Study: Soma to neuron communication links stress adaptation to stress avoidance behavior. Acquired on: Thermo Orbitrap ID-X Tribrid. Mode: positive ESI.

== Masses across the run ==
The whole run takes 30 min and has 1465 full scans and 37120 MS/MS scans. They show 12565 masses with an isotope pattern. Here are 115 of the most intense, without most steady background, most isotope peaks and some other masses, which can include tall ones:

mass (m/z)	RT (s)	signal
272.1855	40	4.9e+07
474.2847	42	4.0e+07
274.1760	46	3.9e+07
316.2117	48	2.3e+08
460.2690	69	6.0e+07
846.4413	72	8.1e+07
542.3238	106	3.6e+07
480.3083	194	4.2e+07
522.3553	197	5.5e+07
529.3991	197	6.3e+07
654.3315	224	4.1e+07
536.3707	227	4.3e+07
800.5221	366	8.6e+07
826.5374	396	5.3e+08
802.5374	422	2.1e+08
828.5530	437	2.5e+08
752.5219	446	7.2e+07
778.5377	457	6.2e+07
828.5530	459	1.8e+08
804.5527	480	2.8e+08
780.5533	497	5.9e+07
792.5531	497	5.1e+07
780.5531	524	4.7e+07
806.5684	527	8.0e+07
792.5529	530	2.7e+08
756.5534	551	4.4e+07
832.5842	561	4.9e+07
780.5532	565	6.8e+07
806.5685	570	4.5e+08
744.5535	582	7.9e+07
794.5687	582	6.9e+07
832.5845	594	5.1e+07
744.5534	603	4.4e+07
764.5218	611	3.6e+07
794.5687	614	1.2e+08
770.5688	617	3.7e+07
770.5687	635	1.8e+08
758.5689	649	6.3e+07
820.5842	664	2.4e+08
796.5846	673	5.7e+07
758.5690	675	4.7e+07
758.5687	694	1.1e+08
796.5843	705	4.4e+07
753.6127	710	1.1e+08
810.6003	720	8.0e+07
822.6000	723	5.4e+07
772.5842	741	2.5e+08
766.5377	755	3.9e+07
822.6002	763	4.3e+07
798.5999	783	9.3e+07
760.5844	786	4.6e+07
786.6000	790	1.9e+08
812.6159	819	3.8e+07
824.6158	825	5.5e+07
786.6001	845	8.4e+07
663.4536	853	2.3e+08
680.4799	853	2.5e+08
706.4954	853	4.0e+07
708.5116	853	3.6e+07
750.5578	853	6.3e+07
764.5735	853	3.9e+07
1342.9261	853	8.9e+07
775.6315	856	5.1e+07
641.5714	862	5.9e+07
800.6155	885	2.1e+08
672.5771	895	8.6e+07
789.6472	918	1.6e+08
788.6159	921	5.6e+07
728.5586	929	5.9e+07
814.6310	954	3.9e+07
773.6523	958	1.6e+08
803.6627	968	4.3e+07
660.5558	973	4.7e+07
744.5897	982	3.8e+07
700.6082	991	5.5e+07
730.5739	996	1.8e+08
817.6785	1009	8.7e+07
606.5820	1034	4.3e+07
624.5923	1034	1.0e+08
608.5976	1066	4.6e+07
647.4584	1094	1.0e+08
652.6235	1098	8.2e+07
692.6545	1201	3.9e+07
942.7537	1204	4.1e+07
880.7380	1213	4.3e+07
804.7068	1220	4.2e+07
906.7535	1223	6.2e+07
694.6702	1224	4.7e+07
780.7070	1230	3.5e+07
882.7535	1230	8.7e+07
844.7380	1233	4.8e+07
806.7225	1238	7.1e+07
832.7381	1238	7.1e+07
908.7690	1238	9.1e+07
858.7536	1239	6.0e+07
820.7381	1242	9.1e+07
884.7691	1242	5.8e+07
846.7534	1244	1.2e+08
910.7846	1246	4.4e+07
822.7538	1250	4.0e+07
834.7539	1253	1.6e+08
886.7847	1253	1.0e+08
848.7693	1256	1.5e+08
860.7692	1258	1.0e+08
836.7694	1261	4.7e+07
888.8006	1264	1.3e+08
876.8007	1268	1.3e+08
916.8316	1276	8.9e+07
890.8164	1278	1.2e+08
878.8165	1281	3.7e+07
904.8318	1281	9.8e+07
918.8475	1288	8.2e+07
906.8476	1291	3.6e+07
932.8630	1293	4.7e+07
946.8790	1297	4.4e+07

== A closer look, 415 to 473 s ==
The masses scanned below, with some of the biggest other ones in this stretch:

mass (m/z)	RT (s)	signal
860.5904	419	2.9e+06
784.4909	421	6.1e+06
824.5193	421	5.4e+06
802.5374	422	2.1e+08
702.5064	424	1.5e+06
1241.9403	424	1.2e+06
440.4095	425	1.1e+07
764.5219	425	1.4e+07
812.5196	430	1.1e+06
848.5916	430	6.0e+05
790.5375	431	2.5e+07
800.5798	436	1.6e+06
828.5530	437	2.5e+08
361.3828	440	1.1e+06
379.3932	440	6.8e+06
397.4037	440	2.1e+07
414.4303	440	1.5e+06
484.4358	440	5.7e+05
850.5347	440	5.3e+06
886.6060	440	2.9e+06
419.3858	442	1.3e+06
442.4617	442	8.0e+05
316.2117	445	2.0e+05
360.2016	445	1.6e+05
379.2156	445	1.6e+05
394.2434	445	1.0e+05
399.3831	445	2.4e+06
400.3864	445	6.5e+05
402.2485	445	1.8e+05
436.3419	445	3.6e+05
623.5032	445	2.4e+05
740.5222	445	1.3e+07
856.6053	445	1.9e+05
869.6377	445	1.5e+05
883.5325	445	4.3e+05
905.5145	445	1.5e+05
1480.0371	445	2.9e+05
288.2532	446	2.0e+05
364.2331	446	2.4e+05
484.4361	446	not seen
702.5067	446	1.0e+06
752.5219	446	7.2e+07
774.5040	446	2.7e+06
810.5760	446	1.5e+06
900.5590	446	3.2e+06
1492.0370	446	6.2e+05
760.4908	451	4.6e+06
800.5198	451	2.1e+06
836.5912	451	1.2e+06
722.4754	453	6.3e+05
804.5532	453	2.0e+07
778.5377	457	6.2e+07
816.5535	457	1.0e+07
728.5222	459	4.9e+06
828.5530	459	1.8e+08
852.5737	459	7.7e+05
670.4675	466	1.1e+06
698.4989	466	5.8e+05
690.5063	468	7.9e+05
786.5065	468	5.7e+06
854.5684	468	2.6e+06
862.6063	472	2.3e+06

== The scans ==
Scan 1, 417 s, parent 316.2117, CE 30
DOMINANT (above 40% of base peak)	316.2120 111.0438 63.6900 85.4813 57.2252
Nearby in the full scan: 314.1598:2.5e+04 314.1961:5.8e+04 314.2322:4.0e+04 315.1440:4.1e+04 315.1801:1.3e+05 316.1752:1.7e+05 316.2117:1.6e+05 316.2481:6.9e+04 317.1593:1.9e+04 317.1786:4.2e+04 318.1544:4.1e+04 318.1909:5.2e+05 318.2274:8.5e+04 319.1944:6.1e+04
Ion formula probably C16H30NO5+. This scan alone may not settle the call. Some main peaks are unassigned, so the spectrum may be mixed. The spectrum may be mixed.

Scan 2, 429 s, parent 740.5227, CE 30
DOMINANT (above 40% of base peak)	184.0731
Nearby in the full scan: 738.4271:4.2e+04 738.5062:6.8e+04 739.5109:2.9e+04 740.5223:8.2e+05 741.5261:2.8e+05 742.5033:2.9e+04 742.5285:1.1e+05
Ion formula probably C41H75NO8P+.
Fragment ions: 184.0731 = C5H15NO4P+

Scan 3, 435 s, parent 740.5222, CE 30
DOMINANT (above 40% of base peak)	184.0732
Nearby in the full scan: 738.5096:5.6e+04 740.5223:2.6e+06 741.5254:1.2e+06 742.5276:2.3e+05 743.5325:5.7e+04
Ion formula probably C41H75NO8P+.
Fragment ions: 184.0732 = C5H15NO4P+

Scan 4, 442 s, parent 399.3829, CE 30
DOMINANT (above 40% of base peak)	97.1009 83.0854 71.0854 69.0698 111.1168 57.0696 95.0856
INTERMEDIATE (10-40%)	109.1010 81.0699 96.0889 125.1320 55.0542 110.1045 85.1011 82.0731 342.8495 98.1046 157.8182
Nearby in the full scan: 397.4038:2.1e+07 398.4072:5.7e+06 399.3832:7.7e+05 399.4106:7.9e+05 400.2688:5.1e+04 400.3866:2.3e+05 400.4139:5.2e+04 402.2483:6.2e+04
Ion C25H51O3+, likely [M+H]+ of C25H50O3; structure open.
Fragment ions: 125.1320 = C9H17+; 111.1168 = C8H15+; 109.1010 = C8H13+; 97.1009 = C7H13+; 95.0856 = C7H11+; 85.1011 = C6H13+; 83.0854 = C6H11+; 81.0699 = C6H9+; 71.0854 = C5H11+; 69.0698 = C5H9+; 57.0696 = C4H9+; 55.0542 = C4H7+

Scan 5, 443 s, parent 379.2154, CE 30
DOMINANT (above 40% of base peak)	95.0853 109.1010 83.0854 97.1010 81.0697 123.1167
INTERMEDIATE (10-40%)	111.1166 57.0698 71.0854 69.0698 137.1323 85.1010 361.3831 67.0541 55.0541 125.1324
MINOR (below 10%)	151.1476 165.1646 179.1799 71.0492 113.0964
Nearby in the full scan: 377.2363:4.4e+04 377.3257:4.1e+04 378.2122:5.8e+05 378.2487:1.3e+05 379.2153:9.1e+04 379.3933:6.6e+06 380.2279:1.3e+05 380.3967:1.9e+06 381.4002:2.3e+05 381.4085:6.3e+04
Ion formula probably C17H32NO8+. The selected precursor is its M+1 isotope peak. The spectrum may be mixed.

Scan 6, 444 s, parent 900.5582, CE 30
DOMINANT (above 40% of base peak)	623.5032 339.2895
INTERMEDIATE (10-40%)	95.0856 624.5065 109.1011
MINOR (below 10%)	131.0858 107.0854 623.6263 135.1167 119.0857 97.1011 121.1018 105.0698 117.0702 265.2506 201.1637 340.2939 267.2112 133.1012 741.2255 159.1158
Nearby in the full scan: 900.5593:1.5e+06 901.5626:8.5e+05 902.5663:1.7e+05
Fragments are those of a phosphatidylinositol. Mass fits PI 38:6, C47H79O13P, as [M+NH4]+.
Fragment ions: 623.5032 = C41H67O4+; 339.2895 = C21H39O3+; 201.1637 = C15H21+; 135.1167 = C10H15+; 133.1012 = C10H13+; 131.0858 = C10H11+; 121.1018 = C9H13+; 119.0857 = C9H11+; 117.0702 = C9H9+; 109.1011 = C8H13+; 107.0854 = C8H11+; 105.0698 = C8H9+; 97.1011 = C7H13+; 95.0856 = C7H11+

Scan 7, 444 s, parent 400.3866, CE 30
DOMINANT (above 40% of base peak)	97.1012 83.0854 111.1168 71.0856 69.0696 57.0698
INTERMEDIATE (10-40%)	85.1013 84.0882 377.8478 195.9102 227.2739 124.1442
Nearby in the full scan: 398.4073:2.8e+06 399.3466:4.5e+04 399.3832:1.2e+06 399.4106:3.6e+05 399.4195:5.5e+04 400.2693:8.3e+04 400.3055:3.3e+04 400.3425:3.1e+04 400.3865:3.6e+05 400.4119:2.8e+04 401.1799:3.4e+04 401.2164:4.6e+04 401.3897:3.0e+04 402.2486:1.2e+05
Ion C25H51O3+, likely [M+H]+ of C25H50O3; structure open. The selected precursor is its M+1 isotope peak.

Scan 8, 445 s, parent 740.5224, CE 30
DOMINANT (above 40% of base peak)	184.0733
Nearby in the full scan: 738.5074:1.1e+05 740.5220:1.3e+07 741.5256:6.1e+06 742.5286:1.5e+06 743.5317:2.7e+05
Ion formula probably C41H75NO8P+.
Fragment ions: 184.0733 = C5H15NO4P+

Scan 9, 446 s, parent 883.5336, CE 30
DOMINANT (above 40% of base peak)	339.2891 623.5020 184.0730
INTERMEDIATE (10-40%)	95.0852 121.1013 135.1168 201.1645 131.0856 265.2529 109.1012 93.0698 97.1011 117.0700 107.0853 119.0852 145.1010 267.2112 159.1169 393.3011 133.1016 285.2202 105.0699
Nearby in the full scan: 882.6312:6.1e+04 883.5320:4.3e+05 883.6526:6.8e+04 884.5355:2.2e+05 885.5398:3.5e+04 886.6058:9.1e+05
Comes out with scan 6, and together they fit one molecule, C47H79O13P, as [M+NH4]+ there and [M+H]+ here. Without that clue: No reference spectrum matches. Formula: undetermined. Small ions: 159.1169 C12H15+, 145.1010 C11H13+, 135.1168 C10H15+, 131.0856 C10H11+, 121.1013 C9H13+, 119.0852 C9H11+, 117.0700 C9H9+, 109.1012 C8H13+, 107.0853 C8H11+, 105.0699 C8H9+, 97.1011 C7H13+, 95.0852 C7H11+, 93.0698 C7H9+.

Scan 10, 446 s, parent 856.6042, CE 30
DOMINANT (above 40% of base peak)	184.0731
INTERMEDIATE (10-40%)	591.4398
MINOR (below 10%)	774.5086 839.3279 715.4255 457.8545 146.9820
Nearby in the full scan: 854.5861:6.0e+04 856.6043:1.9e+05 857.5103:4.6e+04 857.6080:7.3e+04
Tentatively the lipid PS 41:3 (C47H86NO10P, [M+H]+). This scan alone may not settle the call.
Fragment ions: 591.4398 = C35H62NO4P+•; 184.0731 = C5H15NO4P+

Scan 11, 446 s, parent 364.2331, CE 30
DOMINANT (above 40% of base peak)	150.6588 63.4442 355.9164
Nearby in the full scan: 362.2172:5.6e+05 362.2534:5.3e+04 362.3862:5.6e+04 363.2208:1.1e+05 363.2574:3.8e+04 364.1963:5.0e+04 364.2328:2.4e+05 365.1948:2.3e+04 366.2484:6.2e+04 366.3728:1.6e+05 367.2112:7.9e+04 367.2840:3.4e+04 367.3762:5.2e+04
Ion formula probably C17H34NO7+. This ion alone may not settle the call. Some main peaks are unassigned, so the spectrum may be mixed.

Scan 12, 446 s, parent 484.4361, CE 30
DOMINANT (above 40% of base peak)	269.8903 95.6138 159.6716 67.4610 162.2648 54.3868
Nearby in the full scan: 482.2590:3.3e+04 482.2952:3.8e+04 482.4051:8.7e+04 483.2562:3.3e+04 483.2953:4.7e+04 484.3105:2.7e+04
Ion formula probably C29H58NO4+. This scan alone may not settle the call. Some main peaks are unassigned, so the spectrum may be mixed.

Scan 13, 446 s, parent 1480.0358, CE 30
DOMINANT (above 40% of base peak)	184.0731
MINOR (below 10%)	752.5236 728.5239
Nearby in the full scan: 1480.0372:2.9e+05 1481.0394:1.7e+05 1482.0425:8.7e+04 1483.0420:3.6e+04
Ion formula probably C82H149N2O16P2+.
Fragment ions: 184.0731 = C5H15NO4P+

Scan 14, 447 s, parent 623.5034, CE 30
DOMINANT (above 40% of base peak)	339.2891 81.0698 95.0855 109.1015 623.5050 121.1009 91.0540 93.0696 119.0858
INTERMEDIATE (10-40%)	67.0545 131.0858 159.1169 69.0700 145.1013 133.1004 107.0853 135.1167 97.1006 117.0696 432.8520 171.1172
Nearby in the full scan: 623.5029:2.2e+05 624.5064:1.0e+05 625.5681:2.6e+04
Elutes with scan 6, whose fragments include this mass, so it may be a piece broken off in the ion source. Without that clue: Ion formula probably C41H67O4+.
Fragment ions: 623.5050 = precursor; 339.2891 = C21H39O3+; 171.1172 = C13H15+; 159.1169 = C12H15+; 145.1013 = C11H13+; 135.1167 = C10H15+; 133.1004 = C10H13+; 131.0858 = C10H11+; 121.1009 = C9H13+; 119.0858 = C9H11+; 117.0696 = C9H9+; 109.1015 = C8H13+; 107.0853 = C8H11+; 97.1006 = C7H13+; 95.0855 = C7H11+; 93.0696 = C7H9+; 91.0540 = C7H7+; 81.0698 = C6H9+; 69.0700 = C5H9+; 67.0545 = C5H7+

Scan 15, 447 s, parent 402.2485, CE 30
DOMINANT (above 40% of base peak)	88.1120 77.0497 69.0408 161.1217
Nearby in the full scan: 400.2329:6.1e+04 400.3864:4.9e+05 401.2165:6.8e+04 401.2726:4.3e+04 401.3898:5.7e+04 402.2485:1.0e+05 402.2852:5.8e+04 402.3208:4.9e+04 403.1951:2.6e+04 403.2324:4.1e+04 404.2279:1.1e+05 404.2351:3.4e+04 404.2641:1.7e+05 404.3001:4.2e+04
Ion formula probably C20H36NO7+. This ion alone may not settle the call. The spectrum may be mixed.

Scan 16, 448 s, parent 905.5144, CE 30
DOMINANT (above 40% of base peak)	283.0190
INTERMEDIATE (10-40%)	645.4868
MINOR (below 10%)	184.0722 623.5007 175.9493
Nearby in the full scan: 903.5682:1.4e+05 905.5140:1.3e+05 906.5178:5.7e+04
Elutes with scan 6, and the two masses fit one molecule, C47H79O13P, as [M+NH4]+ there and [M+Na]+ here. The ion is then C47H79NaO13P+.
Fragment ions: 645.4868 = C43H65O4+; 283.0190 = C6H13NaO9P+

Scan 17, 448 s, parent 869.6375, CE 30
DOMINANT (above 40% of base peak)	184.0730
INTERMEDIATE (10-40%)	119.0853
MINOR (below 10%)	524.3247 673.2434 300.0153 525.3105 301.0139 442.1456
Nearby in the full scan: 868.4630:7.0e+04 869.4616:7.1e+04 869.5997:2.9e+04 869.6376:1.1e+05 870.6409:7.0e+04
Tentatively the lipid PC 40:5;O (C48H86NO9P, [M+NH4]+).
Fragment ions: 184.0730 = C5H15NO4P+; 119.0853 = C9H11+

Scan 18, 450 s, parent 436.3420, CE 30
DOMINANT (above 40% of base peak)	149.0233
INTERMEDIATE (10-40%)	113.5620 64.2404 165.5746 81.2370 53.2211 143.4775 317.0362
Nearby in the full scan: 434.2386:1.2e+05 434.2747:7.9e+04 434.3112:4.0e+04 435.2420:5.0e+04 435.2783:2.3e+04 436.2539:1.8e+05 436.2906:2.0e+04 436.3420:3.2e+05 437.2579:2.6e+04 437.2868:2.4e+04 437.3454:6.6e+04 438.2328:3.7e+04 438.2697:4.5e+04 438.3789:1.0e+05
The ion is C26H46NO4+. This scan alone may not settle the call. Some main peaks are unassigned, so the spectrum may be mixed.

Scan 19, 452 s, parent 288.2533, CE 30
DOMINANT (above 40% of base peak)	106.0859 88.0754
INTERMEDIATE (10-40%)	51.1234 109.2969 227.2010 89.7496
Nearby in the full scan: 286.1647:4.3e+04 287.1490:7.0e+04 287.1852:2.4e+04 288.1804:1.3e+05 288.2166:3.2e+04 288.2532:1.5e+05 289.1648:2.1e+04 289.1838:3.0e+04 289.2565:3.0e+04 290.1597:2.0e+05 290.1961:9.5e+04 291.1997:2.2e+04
[M+H]+ of C16H33NO3: Lauryl diethanolamide, CCCCCCCCCCCC(=O)N(CCO)CCO, or an isomer much like it. Likely class: Fatty Acyls. The spectrum may be mixed.
Possible structures for C16H33NO3 [M+H]+ (probability): Lauryl diethanolamide, CCCCCCCCCCCC(=O)N(CCO)CCO, p=0.16; not listed, p=0.84
Fragment ions: 227.2010 = C14H27O2+ (C2H7NO lost); 106.0859 = C4H12NO2+; 88.0754 = C4H10NO+

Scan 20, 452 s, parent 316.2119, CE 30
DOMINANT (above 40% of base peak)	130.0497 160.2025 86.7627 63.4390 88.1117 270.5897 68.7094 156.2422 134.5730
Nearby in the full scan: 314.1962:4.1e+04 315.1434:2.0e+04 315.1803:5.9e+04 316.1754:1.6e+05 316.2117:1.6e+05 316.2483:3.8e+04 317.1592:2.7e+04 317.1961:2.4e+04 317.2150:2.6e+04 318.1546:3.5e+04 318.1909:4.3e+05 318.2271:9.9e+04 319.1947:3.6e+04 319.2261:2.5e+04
Ion formula probably C16H30NO5+. Some main peaks are unassigned, so the spectrum may be mixed. The spectrum may be mixed.

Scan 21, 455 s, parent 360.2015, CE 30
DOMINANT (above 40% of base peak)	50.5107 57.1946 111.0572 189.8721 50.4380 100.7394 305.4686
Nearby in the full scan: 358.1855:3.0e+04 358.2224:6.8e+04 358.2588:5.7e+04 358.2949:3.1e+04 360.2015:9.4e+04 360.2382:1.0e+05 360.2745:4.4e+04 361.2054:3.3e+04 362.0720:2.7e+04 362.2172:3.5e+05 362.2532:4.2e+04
Ion formula probably C17H30NO7+. This ion alone may not settle the call. Some main peaks are unassigned, so the spectrum may be mixed. The spectrum may be mixed.

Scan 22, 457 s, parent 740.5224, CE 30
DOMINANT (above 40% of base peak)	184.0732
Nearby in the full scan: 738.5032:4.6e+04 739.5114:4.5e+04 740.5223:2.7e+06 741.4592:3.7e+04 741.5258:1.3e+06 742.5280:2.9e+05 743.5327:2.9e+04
Ion formula probably C41H75NO8P+.
Fragment ions: 184.0732 = C5H15NO4P+

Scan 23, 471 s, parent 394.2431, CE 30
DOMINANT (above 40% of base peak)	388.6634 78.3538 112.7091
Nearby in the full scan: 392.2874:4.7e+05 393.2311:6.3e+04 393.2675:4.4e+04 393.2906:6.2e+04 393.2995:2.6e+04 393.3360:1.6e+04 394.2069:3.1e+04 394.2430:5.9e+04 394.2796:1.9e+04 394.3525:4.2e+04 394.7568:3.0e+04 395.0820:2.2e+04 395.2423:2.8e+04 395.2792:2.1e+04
Ion formula probably C18H36NO8+. This ion alone may not settle the call. Some main peaks are unassigned, so the spectrum may be mixed. The spectrum may be mixed.

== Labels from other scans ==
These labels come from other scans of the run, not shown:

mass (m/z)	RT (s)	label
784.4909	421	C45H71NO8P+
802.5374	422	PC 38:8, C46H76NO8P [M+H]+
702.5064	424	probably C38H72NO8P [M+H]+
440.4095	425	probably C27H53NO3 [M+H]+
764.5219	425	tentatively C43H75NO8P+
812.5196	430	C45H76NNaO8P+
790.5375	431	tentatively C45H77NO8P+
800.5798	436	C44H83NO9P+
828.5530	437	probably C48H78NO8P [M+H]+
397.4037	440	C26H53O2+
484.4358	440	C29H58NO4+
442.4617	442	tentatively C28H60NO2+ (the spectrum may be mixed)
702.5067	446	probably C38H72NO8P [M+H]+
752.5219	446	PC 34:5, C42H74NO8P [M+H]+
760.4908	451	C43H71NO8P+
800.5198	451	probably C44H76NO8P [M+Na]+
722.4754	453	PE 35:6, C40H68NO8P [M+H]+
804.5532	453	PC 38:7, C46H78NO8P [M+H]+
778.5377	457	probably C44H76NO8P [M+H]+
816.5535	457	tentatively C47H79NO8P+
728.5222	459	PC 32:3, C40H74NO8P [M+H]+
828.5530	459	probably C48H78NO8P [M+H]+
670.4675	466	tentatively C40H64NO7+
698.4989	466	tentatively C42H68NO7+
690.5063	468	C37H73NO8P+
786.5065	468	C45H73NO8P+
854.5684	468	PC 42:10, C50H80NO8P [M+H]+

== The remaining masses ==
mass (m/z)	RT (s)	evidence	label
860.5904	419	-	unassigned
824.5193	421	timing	probably [M+Na]+ of the molecule that gives 802.5374 (PC 38:8)
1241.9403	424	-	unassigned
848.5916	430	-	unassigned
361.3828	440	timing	probably [M+H-2H2O]+ of the molecule that gives 397.4037 (C26H52O2)
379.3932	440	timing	probably [M+H-H2O]+ of the molecule that gives 397.4037 (C26H52O2)
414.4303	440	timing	probably [M+NH4]+ of the molecule that gives 397.4037 (C26H52O2)
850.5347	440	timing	probably [M+Na]+ of the molecule that gives 828.5530 (C48H78NO8P)
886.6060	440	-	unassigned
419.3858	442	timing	probably [M+Na]+ of the molecule that gives 397.4037 (C26H52O2)
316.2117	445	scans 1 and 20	tentatively C16H30NO5+ (the spectrum may be mixed)
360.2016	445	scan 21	tentatively C17H30NO7+ (the spectrum may be mixed)
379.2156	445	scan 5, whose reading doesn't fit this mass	unassigned
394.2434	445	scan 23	tentatively C18H36NO8+ (the spectrum may be mixed)
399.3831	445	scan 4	probably C25H50O3 [M+H]+
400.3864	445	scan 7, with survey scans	probably an isotope peak of 399.3831
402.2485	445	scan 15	tentatively C20H36NO7+ (the spectrum may be mixed)
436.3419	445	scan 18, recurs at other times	probably C26H46NO4+ (the spectrum may be mixed) (perhaps background, or a peak's tail)
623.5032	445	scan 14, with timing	C41H67O4+, probably an in-source fragment of the molecule that gives 900.5590 (PI 38:6)
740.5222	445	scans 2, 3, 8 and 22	tentatively C41H75NO8P+
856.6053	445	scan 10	tentatively PS 41:3, C47H86NO10P [M+H]+
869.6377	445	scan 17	tentatively PC 40:5;O, C48H86NO9P [M+NH4]+
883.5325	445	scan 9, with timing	probably [M+H]+ of the molecule that gives 900.5590 (PI 38:6)
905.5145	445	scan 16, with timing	probably [M+Na]+ of the molecule that gives 900.5590 (PI 38:6)
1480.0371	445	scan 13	tentatively C82H149N2O16P2+
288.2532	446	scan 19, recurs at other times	Lauryl diethanolamide or an isomer, C16H33NO3 [M+H]+ (the spectrum may be mixed), usually a lab contaminant (perhaps background, or a peak's tail)
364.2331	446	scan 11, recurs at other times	tentatively C17H34NO7+ (the spectrum may be mixed) (perhaps background, or a peak's tail)
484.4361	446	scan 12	tentatively C29H58NO4+ (the spectrum may be mixed) (not in the survey scan, so doubtful)
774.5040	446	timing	probably [M+Na]+ of the molecule that gives 752.5219 (PC 34:5)
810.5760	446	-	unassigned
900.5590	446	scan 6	PI 38:6, C47H79O13P [M+NH4]+
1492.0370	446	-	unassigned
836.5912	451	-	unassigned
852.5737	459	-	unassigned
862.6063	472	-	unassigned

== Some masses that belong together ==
- At 422 s, 2 masses probably come from one molecule, PC 38:8 (C46H76NO8P): 802.5374 [M+H]+ and 824.5193 [M+Na]+.
- At 437 s, 2 masses probably come from one molecule, C48H78NO8P: 828.5530 [M+H]+ and 850.5347 [M+Na]+.
- At 440 s, 5 masses probably come from one molecule, C26H52O2: 397.4037 [M+H]+, 419.3858 [M+Na]+, 414.4303 [M+NH4]+, 379.3932 [M+H-H2O]+ and 361.3828 [M+H-2H2O]+.
- At 446 s, 4 masses probably come from one molecule, PI 38:6 (C47H79O13P): 900.5590 [M+NH4]+, 883.5325 [M+H]+, 905.5145 [M+Na]+ and 623.5032 fragment.
- At 446 s, 2 masses probably come from one molecule, PC 34:5 (C42H74NO8P): 752.5219 [M+H]+ and 774.5040 [M+Na]+.